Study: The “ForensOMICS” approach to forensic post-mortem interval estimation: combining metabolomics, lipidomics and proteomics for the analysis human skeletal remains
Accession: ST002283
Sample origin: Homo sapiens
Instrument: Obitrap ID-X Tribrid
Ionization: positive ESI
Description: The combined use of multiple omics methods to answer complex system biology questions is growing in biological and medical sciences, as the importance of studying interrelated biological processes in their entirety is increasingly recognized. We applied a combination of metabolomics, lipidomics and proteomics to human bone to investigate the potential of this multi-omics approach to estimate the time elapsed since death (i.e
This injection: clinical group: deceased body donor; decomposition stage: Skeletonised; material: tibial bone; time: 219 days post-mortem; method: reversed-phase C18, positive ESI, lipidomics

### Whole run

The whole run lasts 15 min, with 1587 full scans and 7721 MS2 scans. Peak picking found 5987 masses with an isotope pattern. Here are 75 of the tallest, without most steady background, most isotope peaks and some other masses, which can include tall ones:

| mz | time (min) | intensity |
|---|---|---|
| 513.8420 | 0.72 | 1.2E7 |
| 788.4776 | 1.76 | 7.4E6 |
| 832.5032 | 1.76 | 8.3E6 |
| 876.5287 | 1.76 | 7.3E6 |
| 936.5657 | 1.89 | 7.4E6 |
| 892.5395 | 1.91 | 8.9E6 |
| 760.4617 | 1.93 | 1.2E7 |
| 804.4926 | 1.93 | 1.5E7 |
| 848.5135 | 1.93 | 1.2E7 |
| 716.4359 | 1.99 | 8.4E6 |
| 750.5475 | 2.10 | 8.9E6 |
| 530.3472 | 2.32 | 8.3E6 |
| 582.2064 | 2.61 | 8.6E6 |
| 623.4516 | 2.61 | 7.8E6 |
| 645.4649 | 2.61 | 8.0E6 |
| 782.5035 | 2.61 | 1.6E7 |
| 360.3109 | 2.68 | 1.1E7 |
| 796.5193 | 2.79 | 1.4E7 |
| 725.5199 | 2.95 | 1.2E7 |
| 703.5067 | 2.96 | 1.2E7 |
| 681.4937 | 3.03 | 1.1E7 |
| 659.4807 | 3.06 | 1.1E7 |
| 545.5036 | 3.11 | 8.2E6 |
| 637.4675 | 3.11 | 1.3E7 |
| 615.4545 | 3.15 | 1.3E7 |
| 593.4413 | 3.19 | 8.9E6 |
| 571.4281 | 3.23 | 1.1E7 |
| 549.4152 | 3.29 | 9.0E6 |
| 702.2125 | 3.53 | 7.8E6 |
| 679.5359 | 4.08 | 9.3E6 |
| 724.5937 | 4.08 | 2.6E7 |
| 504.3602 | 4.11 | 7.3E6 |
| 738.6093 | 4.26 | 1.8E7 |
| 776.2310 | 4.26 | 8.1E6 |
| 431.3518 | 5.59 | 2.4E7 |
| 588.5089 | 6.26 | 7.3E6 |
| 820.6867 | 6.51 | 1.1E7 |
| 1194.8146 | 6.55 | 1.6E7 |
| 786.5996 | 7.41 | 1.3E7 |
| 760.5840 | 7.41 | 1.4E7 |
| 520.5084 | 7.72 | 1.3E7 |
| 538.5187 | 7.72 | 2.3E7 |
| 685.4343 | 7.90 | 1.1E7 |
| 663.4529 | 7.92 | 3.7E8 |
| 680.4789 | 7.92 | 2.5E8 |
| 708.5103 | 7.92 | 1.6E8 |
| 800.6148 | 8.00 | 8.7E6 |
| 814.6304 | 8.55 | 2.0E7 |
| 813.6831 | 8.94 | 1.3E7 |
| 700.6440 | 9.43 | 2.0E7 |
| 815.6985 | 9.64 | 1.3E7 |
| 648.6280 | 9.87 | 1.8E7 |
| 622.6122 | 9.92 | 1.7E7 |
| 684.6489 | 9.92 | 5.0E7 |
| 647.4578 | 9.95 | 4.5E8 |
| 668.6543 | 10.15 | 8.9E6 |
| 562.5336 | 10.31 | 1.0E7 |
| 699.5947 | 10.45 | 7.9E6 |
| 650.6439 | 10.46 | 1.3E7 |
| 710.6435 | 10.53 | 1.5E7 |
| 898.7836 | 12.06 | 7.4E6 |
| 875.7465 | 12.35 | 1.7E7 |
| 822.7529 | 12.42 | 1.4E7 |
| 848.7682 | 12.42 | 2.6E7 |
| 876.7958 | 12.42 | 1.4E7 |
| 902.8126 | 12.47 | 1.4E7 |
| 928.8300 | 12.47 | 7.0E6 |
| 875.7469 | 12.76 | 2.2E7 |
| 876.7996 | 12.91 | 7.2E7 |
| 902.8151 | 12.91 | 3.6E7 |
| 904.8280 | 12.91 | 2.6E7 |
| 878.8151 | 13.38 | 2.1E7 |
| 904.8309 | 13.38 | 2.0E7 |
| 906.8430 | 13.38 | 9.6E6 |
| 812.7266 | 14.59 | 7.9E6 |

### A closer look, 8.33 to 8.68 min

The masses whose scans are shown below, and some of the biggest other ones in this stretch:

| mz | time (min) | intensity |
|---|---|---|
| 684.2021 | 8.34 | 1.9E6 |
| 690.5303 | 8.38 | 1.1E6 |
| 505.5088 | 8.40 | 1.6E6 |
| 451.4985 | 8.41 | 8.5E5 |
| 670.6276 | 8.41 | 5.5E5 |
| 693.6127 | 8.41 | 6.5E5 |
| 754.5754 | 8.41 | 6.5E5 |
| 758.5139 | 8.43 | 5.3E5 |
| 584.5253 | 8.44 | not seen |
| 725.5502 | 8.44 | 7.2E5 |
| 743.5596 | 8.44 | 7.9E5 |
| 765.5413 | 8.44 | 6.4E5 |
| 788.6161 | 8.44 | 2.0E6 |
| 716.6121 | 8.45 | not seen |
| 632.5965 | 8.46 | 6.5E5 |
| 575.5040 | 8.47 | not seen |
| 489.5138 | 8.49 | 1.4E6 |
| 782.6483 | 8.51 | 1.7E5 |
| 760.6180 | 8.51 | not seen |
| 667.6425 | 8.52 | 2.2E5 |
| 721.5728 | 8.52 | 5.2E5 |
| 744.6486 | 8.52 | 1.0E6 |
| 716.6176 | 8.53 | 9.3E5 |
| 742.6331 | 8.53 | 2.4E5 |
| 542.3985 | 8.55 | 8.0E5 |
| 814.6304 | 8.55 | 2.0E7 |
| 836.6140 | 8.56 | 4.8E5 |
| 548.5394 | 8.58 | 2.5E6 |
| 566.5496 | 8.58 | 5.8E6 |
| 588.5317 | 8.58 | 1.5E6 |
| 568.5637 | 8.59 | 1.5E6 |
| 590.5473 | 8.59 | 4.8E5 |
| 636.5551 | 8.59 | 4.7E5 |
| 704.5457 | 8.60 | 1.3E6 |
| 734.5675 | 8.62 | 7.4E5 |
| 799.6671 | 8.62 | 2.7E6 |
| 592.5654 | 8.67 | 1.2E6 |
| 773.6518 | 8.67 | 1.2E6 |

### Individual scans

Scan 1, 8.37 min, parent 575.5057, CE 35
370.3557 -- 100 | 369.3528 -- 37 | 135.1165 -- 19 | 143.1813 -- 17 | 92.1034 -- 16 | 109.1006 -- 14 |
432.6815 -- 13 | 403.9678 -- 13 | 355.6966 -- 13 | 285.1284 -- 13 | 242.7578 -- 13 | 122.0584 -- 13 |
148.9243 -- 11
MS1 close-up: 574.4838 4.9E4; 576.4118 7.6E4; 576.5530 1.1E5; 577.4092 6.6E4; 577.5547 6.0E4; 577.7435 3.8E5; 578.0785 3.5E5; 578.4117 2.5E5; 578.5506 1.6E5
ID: Fragments with one fitting formula: 135.1165 C10H15+, 109.1006 C8H13+.

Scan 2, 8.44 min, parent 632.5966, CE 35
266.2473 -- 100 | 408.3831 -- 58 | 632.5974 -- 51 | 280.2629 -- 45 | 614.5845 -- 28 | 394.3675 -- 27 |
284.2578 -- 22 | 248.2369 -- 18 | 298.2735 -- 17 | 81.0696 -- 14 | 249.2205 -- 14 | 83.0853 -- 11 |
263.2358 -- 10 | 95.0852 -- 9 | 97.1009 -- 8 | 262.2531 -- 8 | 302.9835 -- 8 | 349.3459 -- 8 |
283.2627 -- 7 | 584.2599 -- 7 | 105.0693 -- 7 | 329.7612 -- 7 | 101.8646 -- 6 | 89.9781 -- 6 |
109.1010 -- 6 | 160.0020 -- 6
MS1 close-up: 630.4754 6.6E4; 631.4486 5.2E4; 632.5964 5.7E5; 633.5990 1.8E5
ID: Likely formula C41H79NO4 ([M+H-H2O]+, ion C41H78NO3+).
Fragment ions:
81.0696 = C6H9+
83.0853 = C6H11+
95.0852 = C7H11+
97.1009 = C7H13+
105.0693 = C8H9+
109.1010 = C8H13+
248.2369 = C17H30N+
249.2205 = C17H29O+
262.2531 = C18H32N+
263.2358 = C18H31O+
266.2473 = C17H32NO+
280.2629 = C18H34NO+
283.2627 = C18H35O2+
284.2578 = C17H34NO2+
298.2735 = C18H36NO2+
349.3459 = C24H45O+
394.3675 = C25H48NO2+
408.3831 = C26H50NO2+
614.5845 = C41H76NO2+ (loss of H2O)
632.5974 = precursor

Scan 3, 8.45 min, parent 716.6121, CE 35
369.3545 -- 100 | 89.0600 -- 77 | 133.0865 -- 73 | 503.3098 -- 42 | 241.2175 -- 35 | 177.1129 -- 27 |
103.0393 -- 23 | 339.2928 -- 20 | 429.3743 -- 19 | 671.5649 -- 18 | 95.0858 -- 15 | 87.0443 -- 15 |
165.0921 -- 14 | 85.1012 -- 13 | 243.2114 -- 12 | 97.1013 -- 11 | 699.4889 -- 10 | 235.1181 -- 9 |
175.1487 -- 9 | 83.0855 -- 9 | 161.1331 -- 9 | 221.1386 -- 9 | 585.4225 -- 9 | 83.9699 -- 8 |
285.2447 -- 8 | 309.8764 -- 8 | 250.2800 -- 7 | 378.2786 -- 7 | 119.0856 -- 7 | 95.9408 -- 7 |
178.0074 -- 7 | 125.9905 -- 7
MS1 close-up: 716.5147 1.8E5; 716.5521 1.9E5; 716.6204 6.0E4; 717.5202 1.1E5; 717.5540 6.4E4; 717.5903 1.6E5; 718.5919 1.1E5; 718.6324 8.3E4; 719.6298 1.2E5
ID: Fragments with one fitting formula: 119.0856 C9H11+, 97.1013 C7H13+, 95.0858 C7H11+, 89.0600 C4H9O2+, 87.0443 C4H7O2+, 85.1012 C6H13+, 83.0855 C6H11+.

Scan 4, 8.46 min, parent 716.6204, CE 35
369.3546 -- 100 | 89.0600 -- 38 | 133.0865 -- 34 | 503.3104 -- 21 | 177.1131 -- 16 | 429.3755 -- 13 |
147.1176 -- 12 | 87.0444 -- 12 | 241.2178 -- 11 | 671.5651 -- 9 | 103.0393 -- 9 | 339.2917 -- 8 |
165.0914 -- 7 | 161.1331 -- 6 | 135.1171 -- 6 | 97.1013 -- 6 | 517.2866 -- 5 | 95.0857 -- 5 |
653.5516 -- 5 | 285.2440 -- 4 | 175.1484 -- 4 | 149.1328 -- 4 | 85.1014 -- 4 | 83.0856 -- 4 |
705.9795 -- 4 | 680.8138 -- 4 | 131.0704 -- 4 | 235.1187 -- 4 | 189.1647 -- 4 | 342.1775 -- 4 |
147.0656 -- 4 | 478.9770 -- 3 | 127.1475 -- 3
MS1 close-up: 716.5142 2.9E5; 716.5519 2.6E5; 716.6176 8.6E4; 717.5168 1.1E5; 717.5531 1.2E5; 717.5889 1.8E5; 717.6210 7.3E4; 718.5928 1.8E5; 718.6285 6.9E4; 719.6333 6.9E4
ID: Fragments with one fitting formula: 103.0393 C4H7O3+, 97.1013 C7H13+, 89.0600 C4H9O2+, 87.0444 C4H7O2+. The spectrum may be mixed.

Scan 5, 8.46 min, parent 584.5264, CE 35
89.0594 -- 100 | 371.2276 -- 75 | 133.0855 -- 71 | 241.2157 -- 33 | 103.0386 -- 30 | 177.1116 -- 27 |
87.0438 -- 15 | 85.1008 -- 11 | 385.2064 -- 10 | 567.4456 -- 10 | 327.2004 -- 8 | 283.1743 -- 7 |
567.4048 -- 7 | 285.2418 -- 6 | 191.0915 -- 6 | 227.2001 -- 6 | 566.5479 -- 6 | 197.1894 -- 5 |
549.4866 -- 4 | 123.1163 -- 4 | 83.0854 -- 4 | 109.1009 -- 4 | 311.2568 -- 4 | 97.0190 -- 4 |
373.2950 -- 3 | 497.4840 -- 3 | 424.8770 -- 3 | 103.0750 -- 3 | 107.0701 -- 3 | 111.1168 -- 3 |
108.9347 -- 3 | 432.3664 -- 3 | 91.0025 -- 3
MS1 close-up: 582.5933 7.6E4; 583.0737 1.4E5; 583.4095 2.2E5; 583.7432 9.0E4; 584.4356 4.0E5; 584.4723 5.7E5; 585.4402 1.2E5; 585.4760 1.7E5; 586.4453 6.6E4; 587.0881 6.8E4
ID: Best ion formula, uncertain: C35H70NO5+.
Fragment ions:
83.0854 = C6H11+
85.1008 = C6H13+
87.0438 = C4H7O2+
103.0386 = C4H7O3+
123.1163 = C9H15+
191.0915 = C8H15O5+
197.1894 = C13H25O+
227.2001 = C14H27O2+
241.2157 = C15H29O2+
285.2418 = C17H33O3+
549.4866 = C35H65O4+ (loss of H2O + NH3)

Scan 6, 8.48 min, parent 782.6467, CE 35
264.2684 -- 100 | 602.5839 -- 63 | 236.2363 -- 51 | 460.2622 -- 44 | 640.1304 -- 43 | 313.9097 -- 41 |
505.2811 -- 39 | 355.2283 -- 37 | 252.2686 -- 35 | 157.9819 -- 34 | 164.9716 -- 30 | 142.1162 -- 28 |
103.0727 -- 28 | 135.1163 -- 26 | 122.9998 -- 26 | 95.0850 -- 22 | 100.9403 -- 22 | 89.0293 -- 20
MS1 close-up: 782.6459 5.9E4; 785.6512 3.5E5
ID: [M+H]+ of HexCer 40:2;O2, C46H87NO8 (rule-based lipid annotation). Only the total of carbons and double bonds is known.
Fragment ions:
95.0850 = C7H11+
135.1163 = C10H15+
236.2363 = C16H30N+
252.2686 = C17H34N+
264.2684 = C18H34N+
602.5839 = C40H76NO2+ (loss of C6H12O6)

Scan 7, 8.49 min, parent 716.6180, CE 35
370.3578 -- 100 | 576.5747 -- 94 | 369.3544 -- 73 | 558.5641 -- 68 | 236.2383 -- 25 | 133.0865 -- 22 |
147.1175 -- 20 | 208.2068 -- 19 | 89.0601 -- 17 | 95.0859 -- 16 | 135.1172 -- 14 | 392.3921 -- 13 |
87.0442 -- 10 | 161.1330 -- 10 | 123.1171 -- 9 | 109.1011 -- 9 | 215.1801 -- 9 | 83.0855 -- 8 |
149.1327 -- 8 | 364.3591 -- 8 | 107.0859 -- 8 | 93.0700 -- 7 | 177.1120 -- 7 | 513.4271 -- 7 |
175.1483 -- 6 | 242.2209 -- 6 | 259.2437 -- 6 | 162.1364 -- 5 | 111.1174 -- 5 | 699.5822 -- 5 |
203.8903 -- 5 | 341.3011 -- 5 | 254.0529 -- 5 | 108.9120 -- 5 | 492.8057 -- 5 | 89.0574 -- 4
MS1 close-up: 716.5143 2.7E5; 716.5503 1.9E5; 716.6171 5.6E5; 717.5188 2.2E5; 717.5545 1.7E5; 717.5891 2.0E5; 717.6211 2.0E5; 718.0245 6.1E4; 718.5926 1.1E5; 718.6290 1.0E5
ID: Fragments with one fitting formula: 123.1171 C9H15+, 109.1011 C8H13+, 107.0859 C8H11+, 95.0859 C7H11+, 93.0700 C7H9+, 89.0601 C4H9O2+, 87.0442 C4H7O2+, 83.0855 C6H11+.

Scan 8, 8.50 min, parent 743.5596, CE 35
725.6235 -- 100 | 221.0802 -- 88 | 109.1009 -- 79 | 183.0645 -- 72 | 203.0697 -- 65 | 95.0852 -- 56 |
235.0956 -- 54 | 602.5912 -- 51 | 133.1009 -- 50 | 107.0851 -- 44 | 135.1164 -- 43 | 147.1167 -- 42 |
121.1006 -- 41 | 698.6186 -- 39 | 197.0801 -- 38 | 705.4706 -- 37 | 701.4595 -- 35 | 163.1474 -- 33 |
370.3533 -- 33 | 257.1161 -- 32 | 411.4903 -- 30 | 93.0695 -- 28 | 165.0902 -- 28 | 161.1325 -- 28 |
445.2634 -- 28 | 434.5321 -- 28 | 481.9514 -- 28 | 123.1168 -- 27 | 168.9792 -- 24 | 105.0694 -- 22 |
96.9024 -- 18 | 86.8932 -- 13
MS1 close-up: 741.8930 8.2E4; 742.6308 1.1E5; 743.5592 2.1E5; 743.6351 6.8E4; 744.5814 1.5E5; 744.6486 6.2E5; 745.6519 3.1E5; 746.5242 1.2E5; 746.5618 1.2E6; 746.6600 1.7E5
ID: Fragments with one fitting formula: 163.1474 C12H19+, 161.1325 C12H17+, 147.1167 C11H15+, 135.1164 C10H15+, 123.1168 C9H15+, 121.1006 C9H13+, 109.1009 C8H13+, 107.0851 C8H11+, 105.0694 C8H9+, 95.0852 C7H11+, 93.0695 C7H9+.

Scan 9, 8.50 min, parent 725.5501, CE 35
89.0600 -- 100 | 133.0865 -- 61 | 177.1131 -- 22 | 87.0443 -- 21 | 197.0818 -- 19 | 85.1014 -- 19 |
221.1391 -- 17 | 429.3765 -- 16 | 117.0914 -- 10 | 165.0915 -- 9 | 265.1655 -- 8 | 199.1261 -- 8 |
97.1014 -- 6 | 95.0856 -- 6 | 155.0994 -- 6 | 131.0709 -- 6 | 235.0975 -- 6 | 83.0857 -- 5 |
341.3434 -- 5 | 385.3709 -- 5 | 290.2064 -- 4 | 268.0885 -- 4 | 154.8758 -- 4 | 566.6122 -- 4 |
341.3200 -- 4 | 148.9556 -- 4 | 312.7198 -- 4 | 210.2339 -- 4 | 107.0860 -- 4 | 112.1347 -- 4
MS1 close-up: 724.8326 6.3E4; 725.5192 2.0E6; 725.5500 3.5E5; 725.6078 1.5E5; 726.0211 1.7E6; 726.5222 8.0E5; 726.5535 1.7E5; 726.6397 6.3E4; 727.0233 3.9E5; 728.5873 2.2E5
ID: Fragments with one fitting formula: 97.1014 C7H13+, 95.0856 C7H11+, 89.0600 C4H9O2+, 87.0443 C4H7O2+, 85.1014 C6H13+. The spectrum may be mixed.

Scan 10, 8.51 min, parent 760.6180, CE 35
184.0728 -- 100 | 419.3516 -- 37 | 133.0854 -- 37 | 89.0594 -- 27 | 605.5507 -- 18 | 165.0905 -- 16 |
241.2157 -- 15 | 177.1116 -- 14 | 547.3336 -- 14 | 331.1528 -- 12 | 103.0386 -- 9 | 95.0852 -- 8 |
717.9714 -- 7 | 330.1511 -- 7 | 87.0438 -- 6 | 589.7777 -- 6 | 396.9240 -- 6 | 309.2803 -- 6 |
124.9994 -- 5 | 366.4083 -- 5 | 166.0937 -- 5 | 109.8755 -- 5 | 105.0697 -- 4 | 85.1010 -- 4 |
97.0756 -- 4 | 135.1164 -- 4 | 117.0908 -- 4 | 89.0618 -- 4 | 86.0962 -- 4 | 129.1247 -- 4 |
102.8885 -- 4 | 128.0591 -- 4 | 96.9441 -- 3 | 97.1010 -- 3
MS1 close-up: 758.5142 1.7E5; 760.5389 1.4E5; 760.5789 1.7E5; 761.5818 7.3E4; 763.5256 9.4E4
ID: [M+H]+ of PC O-35:1, C43H86NO7P (rule-based lipid annotation).
Fragment ions:
85.1010 = C6H13+
87.0438 = C4H7O2+
95.0852 = C7H11+
103.0386 = C4H7O3+
105.0697 = C8H9+
124.9994 = C2H6O4P+
165.0905 = C10H13O2+
184.0728 = C5H15NO4P+
241.2157 = C15H29O2+
366.4083 = C25H52N+

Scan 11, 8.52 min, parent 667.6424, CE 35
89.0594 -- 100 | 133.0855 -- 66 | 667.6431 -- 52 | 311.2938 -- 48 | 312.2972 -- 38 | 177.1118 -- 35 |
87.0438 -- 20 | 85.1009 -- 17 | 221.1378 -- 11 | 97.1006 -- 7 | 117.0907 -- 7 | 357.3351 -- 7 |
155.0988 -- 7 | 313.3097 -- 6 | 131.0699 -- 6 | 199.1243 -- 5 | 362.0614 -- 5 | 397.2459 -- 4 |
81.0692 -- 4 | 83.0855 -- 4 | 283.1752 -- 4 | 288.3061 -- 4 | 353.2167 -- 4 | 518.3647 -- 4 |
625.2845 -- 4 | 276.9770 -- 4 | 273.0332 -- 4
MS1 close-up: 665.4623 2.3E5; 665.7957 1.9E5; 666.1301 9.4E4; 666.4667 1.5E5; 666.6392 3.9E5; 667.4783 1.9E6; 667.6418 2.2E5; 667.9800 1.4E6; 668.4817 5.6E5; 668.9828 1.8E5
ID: Best ion formula, uncertain: C42H84NO4+. The spectrum may be mixed.

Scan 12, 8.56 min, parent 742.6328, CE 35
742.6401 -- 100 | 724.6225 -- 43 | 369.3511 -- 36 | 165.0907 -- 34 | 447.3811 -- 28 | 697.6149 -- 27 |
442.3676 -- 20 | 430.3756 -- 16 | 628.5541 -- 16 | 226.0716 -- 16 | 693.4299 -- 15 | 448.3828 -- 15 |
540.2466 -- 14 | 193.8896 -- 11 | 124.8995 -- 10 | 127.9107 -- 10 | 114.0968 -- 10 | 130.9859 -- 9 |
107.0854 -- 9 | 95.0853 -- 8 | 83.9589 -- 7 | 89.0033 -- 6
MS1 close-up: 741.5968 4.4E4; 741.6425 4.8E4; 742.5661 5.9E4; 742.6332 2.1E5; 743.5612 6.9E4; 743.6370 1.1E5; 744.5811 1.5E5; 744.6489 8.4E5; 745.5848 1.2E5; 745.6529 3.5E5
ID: Precursor loses H2O to 724.6225. Fragments with one fitting formula: 107.0854 C8H11+, 95.0853 C7H11+.

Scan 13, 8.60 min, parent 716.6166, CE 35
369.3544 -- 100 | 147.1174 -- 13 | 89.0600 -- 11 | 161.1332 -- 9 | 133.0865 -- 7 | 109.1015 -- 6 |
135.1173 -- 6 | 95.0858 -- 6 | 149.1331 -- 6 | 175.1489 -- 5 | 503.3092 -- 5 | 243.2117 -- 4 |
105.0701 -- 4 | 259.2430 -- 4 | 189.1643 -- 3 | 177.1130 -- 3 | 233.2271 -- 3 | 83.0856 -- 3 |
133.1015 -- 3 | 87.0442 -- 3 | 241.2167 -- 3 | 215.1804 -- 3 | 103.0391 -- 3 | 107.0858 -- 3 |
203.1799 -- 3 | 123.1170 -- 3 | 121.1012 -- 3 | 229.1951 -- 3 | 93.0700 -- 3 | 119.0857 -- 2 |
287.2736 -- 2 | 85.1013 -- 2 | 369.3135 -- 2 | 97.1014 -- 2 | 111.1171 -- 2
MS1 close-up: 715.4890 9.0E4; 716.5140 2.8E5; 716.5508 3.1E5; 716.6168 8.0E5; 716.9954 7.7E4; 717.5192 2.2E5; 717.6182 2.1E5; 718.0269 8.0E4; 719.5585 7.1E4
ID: Fragments with one fitting formula: 109.1015 C8H13+, 95.0858 C7H11+, 89.0600 C4H9O2+.

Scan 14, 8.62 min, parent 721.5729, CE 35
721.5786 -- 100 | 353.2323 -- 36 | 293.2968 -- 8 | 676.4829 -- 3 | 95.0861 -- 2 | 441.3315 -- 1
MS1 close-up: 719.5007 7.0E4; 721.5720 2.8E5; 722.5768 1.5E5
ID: Unassigned.

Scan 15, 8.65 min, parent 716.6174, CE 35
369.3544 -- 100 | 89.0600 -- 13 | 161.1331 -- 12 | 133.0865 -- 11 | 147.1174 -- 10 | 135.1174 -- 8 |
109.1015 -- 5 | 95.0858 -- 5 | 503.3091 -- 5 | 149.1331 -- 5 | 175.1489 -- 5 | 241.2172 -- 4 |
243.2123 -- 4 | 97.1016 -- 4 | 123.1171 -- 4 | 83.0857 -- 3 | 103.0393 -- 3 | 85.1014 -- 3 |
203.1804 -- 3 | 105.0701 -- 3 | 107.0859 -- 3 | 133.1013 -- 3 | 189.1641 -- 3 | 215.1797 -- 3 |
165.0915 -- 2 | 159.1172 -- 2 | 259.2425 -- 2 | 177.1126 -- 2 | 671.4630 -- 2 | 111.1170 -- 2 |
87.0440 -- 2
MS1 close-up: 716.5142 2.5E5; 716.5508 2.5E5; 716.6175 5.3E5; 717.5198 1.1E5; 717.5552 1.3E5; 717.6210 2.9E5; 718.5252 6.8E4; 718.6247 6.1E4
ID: Fragments with one fitting formula: 95.0858 C7H11+, 89.0600 C4H9O2+.

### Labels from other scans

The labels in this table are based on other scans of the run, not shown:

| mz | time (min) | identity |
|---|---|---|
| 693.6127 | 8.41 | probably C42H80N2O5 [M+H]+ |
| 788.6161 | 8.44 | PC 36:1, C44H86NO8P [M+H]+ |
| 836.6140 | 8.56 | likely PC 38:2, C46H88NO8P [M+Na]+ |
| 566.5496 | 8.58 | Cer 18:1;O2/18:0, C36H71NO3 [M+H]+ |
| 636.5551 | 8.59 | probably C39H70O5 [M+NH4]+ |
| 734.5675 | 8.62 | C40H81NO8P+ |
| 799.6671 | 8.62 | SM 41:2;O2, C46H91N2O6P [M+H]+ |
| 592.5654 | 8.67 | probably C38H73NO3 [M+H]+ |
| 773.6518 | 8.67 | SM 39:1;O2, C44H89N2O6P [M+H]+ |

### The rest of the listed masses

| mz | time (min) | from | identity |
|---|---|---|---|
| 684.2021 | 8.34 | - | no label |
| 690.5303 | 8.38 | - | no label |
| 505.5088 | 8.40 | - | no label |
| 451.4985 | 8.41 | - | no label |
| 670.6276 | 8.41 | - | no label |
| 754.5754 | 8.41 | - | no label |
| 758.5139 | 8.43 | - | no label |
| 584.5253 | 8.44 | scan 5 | tentatively C35H70NO5+ (not in the survey scan, so doubtful) |
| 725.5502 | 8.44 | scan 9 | no label |
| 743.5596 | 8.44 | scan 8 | no label |
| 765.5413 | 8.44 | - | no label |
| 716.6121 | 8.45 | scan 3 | no label |
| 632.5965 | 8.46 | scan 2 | probably C41H79NO4 [M+H-H2O]+ |
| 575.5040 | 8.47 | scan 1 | no label |
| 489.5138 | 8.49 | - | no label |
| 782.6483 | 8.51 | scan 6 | HexCer 40:2;O2, C46H87NO8 [M+H]+ |
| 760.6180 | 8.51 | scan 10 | PC O-35:1, C43H86NO7P [M+H]+ (not in the survey scan, so doubtful) |
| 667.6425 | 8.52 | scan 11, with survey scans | probably an isotope peak of 666.6386 |
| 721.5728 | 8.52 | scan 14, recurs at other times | no label (perhaps background, or a peak's tail) |
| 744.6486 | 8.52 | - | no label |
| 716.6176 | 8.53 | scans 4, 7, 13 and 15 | no label |
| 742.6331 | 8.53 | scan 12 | no label |
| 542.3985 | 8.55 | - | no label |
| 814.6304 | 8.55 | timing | probably [M+H]+ of the molecule that gives 836.6140 (likely PC 38:2) |
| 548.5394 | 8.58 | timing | probably [M+H-H2O]+ of the molecule that gives 566.5496 (Cer 18:1;O2/18:0) |
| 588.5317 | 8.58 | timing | probably [M+Na]+ of the molecule that gives 566.5496 (Cer 18:1;O2/18:0) |
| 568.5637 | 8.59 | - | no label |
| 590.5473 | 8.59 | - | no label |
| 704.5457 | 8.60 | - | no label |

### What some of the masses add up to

- At 8.56 min, 2 masses probably come from one molecule, likely PC 38:2 (C46H88NO8P): 836.6140 [M+Na]+ and 814.6304 [M+H]+.
- At 8.58 min, 3 masses probably come from one molecule, Cer 18:1;O2/18:0 (C36H71NO3): 566.5496 [M+H]+, 588.5317 [M+Na]+ and 548.5394 [M+H-H2O]+.